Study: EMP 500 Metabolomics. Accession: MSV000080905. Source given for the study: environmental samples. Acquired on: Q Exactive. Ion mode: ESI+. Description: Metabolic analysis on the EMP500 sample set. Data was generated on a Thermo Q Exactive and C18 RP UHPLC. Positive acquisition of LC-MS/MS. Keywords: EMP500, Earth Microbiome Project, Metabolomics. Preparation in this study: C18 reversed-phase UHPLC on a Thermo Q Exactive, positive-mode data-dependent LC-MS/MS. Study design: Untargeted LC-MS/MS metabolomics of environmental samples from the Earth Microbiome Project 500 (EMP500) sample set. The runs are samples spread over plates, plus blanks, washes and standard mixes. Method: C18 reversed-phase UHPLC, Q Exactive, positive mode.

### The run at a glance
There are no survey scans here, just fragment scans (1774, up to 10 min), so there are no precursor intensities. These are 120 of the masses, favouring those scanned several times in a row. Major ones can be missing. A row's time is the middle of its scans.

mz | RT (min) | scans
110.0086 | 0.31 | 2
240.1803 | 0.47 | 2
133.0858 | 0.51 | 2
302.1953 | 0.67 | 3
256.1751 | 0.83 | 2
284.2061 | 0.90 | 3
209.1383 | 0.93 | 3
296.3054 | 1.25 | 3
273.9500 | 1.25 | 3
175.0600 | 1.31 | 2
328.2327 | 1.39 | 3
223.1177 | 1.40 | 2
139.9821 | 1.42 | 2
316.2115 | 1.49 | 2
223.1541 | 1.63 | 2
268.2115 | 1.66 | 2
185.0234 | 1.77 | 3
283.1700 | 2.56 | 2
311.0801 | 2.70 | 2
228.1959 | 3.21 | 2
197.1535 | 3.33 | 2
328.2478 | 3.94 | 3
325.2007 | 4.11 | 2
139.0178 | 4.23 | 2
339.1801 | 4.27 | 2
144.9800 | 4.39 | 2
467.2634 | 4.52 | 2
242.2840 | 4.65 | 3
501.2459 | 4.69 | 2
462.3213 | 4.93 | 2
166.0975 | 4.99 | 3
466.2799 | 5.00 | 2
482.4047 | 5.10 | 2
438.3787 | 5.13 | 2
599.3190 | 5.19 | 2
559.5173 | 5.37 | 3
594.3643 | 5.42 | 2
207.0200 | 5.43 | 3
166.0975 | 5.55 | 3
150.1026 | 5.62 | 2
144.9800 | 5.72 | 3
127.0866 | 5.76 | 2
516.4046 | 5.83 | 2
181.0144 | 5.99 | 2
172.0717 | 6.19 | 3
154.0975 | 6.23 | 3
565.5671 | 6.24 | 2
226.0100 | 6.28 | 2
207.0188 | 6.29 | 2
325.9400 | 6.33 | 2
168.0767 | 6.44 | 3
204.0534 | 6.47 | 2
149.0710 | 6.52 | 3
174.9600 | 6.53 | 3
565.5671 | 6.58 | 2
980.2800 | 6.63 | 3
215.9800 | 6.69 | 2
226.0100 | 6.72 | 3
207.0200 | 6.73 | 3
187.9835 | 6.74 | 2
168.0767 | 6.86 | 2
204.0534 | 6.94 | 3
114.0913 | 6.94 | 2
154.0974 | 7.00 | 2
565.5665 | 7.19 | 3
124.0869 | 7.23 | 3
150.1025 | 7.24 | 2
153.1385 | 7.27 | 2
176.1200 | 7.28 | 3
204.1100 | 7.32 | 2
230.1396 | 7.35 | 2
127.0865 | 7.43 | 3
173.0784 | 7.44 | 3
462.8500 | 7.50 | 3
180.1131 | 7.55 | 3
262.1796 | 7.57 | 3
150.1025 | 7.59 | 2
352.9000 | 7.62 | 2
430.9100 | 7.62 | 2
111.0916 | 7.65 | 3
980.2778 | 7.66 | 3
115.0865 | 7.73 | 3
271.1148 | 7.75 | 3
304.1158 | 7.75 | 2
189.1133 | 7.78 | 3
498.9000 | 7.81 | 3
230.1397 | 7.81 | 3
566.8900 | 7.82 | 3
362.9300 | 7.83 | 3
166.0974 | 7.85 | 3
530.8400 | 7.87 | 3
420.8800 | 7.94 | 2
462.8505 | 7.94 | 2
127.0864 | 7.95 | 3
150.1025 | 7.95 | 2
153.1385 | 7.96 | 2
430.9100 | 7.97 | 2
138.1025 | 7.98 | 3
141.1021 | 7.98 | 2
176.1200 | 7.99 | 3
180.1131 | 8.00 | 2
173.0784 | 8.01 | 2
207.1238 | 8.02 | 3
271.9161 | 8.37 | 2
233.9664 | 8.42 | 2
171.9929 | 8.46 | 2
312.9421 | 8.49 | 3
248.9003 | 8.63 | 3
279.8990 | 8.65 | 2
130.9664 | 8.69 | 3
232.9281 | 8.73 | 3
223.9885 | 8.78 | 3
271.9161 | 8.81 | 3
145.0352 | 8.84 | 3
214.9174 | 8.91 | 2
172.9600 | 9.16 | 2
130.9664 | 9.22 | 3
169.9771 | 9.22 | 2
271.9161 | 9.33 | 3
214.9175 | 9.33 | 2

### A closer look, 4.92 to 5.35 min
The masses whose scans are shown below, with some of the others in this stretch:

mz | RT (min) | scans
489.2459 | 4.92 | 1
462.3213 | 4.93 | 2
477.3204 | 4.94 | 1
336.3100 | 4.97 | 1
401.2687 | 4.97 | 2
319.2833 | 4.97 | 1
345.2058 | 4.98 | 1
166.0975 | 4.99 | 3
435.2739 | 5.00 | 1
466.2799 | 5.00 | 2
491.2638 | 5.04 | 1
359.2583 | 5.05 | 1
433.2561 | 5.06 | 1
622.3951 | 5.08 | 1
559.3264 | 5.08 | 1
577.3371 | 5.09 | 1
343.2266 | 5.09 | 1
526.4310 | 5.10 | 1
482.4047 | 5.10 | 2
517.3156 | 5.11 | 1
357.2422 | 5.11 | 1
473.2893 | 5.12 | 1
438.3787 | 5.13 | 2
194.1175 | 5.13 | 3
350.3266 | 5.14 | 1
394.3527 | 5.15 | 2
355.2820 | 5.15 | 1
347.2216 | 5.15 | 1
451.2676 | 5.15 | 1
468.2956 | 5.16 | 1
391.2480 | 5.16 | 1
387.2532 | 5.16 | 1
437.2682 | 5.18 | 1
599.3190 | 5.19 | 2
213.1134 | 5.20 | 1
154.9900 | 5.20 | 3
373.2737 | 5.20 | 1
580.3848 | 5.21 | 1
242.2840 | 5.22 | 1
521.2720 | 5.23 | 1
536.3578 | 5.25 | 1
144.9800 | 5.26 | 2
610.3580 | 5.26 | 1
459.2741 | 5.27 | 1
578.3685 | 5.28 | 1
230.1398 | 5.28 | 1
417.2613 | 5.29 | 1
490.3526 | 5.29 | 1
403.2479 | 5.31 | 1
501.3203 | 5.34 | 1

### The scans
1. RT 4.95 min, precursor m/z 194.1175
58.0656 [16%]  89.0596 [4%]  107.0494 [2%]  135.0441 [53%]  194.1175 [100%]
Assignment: Peaks explained: 135.0441 C8H7O2+, 107.0494 C7H7O+, 58.0656 C3H8N+. C11H16NO2+; most likely C11H16NO2 as [M]+. No structure assigned. Confidence 0.88.
Ranked candidates for C11H16NO2 [M]+: (4-carboxyphenyl)methyl-trimethylazanium, C[N+](C)(C)Cc1ccc(C(=O)O)cc1 0.57; (3-carboxyphenyl)methyl-trimethylazanium, C[N+](C)(C)Cc1cccc(C(=O)O)c1 0.06; something else 0.37

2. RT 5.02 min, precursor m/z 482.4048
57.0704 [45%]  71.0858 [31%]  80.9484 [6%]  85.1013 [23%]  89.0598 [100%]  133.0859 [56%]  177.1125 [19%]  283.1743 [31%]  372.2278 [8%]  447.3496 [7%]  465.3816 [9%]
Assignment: Assigned ions: 283.1743 C12H27O7+, 85.1013 C6H13+, 71.0858 C5H11+, 57.0704 C4H9+. C25H56NO7+; most likely C25H52O7 as [M+NH4]+. No structure assigned. Confidence 0.98.

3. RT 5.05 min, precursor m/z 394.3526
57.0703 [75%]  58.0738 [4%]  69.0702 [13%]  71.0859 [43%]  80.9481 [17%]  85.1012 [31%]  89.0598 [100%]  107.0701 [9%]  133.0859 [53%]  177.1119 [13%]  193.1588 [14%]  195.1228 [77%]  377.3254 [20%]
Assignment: Assigned ions: 377.3254 C21H45O5+, 195.1228 C8H19O5+, 193.1588 C13H21O+, 85.1012 C6H13+, 71.0859 C5H11+, 57.0703 C4H9+. C21H48NO5+; most likely C21H44O5 as [M+NH4]+. No structure assigned. Confidence 0.98.

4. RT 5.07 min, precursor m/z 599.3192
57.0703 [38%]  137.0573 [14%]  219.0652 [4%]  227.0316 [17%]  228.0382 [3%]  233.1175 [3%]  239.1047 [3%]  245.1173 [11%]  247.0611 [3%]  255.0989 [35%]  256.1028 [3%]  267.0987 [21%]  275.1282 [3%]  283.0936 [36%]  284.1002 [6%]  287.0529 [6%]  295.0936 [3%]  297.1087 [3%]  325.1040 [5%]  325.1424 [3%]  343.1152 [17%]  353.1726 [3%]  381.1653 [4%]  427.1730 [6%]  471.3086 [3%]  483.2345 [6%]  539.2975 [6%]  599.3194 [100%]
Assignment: Fragments: 283.0936 C15H16NaO4+, 267.0987 C15H16NaO3+, 255.0989 C14H16NaO3+, 57.0703 C4H9+. C32H48NaO9+; most likely C32H48O9 as [M+Na]+. No structure assigned. Confidence 0.96.

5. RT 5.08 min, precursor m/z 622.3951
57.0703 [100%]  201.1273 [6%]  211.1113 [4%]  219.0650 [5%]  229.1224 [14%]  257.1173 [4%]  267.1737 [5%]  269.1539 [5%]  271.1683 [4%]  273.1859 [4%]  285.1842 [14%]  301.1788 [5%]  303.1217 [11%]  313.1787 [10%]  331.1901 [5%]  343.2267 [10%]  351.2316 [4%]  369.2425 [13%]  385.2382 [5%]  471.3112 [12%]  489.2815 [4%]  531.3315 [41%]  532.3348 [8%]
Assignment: Assigned ions: 531.3315 C31H47O7+, 471.3112 C29H43O5+, 369.2425 C24H33O3+, 285.1842 C19H25O2+, 229.1224 C15H17O2+, 57.0703 C4H9+. C34H56NO9+; most likely C34H52O9 as [M+NH4]+. No structure assigned. Confidence 0.98.

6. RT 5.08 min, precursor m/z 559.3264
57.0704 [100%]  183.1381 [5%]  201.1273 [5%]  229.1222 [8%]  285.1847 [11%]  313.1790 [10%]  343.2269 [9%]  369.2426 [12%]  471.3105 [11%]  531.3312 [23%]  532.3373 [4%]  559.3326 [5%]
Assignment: Assigned product ions: 531.3312 C31H47O7+, 369.2426 C24H33O3+, 57.0704 C4H9+. Composition C32H47O8+; not identified further. Confidence 0.97. Class: Prenol lipids.

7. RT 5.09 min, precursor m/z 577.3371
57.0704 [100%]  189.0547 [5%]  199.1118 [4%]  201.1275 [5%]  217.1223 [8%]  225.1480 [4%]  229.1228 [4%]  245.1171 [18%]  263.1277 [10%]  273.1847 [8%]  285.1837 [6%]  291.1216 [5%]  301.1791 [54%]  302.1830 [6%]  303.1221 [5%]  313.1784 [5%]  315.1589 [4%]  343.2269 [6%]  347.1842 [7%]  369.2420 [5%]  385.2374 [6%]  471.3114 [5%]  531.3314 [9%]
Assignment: Fragment formulas: 301.1791 C19H25O3+, 57.0704 C4H9+. Composition C32H49O9+; not identified further. Confidence 0.97.

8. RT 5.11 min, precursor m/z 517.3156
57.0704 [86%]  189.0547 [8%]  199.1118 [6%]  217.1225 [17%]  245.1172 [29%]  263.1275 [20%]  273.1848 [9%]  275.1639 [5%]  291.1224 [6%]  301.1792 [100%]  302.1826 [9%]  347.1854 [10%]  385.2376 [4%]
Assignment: Ion formula probably C30H45O7+. This ion alone may not settle the call. Confidence 0.86.

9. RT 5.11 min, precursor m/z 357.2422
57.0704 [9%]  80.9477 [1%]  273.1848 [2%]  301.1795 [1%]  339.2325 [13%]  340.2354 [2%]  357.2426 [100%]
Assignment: Fragment formulas: 339.2325 C23H31O2+, 57.0704 C4H9+. Composition C23H33O3+; not identified further. Confidence 0.99.

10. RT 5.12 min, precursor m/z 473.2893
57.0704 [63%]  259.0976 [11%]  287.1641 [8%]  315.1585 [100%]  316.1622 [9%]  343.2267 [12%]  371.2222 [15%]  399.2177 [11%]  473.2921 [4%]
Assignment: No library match. Ranked ion formulas (unconfirmed): C28H41O6+ 0.84. Fragments with one fitting formula: 57.0704 C4H9+.

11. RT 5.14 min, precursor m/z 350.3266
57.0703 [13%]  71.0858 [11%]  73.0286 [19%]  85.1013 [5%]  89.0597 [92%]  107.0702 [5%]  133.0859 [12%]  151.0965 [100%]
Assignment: Fragment formulas: 151.0965 C6H15O4+, 73.0286 C3H5O2+, 71.0858 C5H11+, 57.0703 C4H9+. Tentatively 2-[2-(2-tridecoxyethoxy)ethoxy]ethanol, CCCCCCCCCCCCCOCCOCCOCCO or a related isomer (C19H40O4, [M+NH4]+). Confidence 0.57.

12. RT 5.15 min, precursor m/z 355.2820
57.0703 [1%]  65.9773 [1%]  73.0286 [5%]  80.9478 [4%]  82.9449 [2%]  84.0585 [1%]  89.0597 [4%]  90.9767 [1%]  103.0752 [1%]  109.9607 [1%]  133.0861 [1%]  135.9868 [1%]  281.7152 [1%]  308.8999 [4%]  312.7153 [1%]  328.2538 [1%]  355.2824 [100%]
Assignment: Comes out with scan 11, and together they fit one molecule, C19H40O4, as [M+NH4]+ there and [M+Na]+ here. Without that clue: Ion formula probably C21H39O4+. A better scan would help confirm this.

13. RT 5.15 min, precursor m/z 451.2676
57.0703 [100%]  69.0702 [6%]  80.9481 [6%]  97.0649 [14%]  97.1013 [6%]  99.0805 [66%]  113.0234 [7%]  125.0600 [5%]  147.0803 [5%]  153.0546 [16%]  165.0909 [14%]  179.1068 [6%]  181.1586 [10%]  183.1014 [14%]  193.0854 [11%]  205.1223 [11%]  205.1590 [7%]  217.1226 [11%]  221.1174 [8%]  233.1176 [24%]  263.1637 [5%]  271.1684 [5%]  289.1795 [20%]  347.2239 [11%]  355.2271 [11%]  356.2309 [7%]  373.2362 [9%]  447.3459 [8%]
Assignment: Ion formula probably C25H39O7+. This ion alone may not settle the call. Confidence 0.53.

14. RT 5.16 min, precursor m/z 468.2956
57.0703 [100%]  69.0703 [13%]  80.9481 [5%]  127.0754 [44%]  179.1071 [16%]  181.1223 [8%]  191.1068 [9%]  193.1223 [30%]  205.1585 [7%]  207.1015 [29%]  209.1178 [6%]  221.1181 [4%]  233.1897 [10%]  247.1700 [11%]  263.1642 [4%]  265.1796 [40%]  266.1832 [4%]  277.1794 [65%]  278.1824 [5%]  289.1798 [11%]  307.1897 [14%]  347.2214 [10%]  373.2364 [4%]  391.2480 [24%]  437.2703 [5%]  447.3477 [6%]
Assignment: Fragment formulas: 277.1794 C17H25O3+, 127.0754 C7H11O2+, 57.0703 C4H9+. C25H42NO7+; most likely C25H38O7 as [M+NH4]+. No structure assigned. Confidence 0.84.

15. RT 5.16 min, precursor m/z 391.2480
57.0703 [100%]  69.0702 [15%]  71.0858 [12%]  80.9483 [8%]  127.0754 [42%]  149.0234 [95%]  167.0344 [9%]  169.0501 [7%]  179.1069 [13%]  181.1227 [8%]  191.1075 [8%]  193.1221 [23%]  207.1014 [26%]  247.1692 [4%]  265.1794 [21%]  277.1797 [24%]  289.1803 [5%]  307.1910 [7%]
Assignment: Fragment formulas: 149.0234 C8H5O3+, 127.0754 C7H11O2+, 57.0703 C4H9+. Composition C23H35O5+; not identified further. Confidence 0.99.

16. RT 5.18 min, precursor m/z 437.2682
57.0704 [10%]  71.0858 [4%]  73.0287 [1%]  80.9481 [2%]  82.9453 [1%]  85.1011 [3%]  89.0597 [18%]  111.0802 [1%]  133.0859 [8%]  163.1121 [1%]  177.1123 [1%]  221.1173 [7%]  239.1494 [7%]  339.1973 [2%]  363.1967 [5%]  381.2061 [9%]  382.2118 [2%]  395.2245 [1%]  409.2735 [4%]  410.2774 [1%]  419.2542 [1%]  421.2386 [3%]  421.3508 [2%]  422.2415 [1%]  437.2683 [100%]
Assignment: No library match. No formula scored well. Losses from the precursor: CO to 409.2735, C4H8 to 381.2061. Fragments with one fitting formula: 89.0597 C4H9O2+, 85.1011 C6H13+, 73.0287 C3H5O2+, 71.0858 C5H11+, 57.0704 C4H9+. Possible markers: 89.0597 (polyethylene glycol unit).

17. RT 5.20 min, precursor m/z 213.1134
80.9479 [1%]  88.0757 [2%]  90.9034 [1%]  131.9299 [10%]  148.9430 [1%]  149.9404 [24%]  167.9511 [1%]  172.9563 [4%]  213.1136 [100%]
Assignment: Likely inorganic or metal-containing ion. Confidence 0.80.

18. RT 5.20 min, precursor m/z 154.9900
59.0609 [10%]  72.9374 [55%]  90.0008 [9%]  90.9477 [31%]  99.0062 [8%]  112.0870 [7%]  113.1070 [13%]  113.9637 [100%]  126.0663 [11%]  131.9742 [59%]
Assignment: Likely inorganic or metal-containing ion. Confidence 0.80.

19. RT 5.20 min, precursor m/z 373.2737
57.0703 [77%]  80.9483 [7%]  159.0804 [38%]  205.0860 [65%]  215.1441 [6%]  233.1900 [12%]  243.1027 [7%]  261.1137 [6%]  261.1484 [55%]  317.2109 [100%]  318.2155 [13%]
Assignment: Fragment formulas: 317.2109 C20H29O3+, 261.1484 C16H21O3+, 205.0860 C12H13O3+, 57.0703 C4H9+. C24H37O3+; most likely C24H36O3 as [M+H]+. No structure assigned. Confidence 0.80.

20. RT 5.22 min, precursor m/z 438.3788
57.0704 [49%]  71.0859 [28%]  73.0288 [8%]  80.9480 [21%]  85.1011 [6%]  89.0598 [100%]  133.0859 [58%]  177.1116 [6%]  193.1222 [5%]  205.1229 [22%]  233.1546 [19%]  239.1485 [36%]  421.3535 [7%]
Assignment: Fragment formulas: 239.1485 C10H23O6+, 71.0859 C5H11+, 57.0704 C4H9+. C23H52NO6+; most likely C23H48O6 as [M+NH4]+. No structure assigned. Confidence 0.95. Class: Organooxygen compounds.

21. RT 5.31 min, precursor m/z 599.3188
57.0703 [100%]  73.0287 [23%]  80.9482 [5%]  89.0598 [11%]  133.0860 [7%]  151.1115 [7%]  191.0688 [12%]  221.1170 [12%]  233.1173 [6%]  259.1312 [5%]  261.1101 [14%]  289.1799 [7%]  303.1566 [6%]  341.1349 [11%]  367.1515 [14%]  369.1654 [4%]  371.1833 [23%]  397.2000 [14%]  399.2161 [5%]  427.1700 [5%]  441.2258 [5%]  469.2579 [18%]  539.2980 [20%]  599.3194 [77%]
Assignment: Peaks explained: 371.1833 C20H28NaO5+, 261.1101 C13H18NaO4+, 73.0287 C3H5O2+, 57.0703 C4H9+. C32H48NaO9+; most likely C32H48O9 as [M+Na]+. No structure assigned. Confidence 0.92.

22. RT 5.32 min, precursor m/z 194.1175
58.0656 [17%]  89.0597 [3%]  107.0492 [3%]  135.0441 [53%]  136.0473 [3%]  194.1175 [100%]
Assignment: Fragment formulas: 135.0441 C8H7O2+, 107.0492 C7H7O+, 58.0656 C3H8N+. C11H16NO2+; most likely C11H16NO2 as [M]+. No structure assigned. Confidence 0.88.
Ranked candidates for C11H16NO2 [M]+: (4-carboxyphenyl)methyl-trimethylazanium, C[N+](C)(C)Cc1ccc(C(=O)O)cc1 0.57; (3-carboxyphenyl)methyl-trimethylazanium, C[N+](C)(C)Cc1cccc(C(=O)O)c1 0.06; something else 0.37

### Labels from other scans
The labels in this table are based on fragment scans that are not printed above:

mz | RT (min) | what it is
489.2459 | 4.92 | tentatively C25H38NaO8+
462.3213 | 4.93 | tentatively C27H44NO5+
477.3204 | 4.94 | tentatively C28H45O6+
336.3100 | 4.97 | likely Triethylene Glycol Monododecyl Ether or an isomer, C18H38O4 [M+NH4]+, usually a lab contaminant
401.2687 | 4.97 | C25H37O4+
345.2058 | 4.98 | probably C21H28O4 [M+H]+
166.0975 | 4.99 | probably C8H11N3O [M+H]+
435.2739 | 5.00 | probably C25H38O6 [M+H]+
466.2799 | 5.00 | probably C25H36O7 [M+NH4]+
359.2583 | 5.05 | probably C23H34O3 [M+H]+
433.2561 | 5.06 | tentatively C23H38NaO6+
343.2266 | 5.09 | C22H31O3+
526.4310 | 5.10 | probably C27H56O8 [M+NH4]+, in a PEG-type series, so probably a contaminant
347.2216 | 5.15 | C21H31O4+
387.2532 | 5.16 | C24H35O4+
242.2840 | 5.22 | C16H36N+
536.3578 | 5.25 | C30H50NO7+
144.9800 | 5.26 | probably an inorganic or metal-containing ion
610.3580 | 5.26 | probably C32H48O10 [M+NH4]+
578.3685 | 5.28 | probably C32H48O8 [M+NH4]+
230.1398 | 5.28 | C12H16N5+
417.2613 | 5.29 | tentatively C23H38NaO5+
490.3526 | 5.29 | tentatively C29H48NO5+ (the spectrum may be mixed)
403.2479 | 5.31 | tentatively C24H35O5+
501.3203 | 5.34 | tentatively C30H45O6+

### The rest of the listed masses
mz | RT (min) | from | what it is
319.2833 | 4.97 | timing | probably [M+H]+ of the molecule that gives 336.3100 (likely Triethylene Glycol Monododecyl Ether or an isomer), usually a lab contaminant
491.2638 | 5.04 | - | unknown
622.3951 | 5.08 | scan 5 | probably C34H52O9 [M+NH4]+
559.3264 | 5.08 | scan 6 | C32H47O8+
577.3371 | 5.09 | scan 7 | C32H49O9+
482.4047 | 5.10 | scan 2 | probably C25H52O7 [M+NH4]+, in a PEG-type series, so probably a contaminant
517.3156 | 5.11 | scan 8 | tentatively C30H45O7+
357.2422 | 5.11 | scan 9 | C23H33O3+
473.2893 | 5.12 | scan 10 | unknown
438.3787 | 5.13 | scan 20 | probably C23H48O6 [M+NH4]+, in a PEG-type series, so probably a contaminant
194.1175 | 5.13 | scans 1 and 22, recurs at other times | probably C11H16NO2 [M]+ (perhaps background, or a peak's tail)
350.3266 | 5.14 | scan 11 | tentatively 2-[2-(2-tridecoxyethoxy)ethoxy]ethanol or an isomer, C19H40O4 [M+NH4]+, usually a lab contaminant
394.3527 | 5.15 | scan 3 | probably C21H44O5 [M+NH4]+, in a PEG-type series, so probably a contaminant
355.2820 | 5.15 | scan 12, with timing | tentatively C21H39O4+, though it may just be [M+Na]+ of the molecule that gives 350.3266 (tentatively 2-[2-(2-tridecoxyethoxy)ethoxy]ethanol or an isomer), usually a lab contaminant
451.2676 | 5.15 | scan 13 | tentatively C25H39O7+
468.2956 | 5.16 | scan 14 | probably C25H38O7 [M+NH4]+
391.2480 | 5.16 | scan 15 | C23H35O5+
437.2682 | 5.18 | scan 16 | unknown
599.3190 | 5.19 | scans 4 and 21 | probably C32H48O9 [M+Na]+
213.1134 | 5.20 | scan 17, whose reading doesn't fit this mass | unknown
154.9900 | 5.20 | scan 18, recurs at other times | probably an inorganic or metal-containing ion (perhaps background, or a peak's tail)
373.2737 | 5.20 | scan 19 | probably C24H36O3 [M+H]+
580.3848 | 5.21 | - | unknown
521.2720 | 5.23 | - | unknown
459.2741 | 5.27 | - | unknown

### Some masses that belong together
- At 4.97 min, 2 masses probably come from one molecule, likely Triethylene Glycol Monododecyl Ether or an isomer (C18H38O4), usually a lab contaminant: 336.3100 [M+NH4]+ and 319.2833 [M+H]+.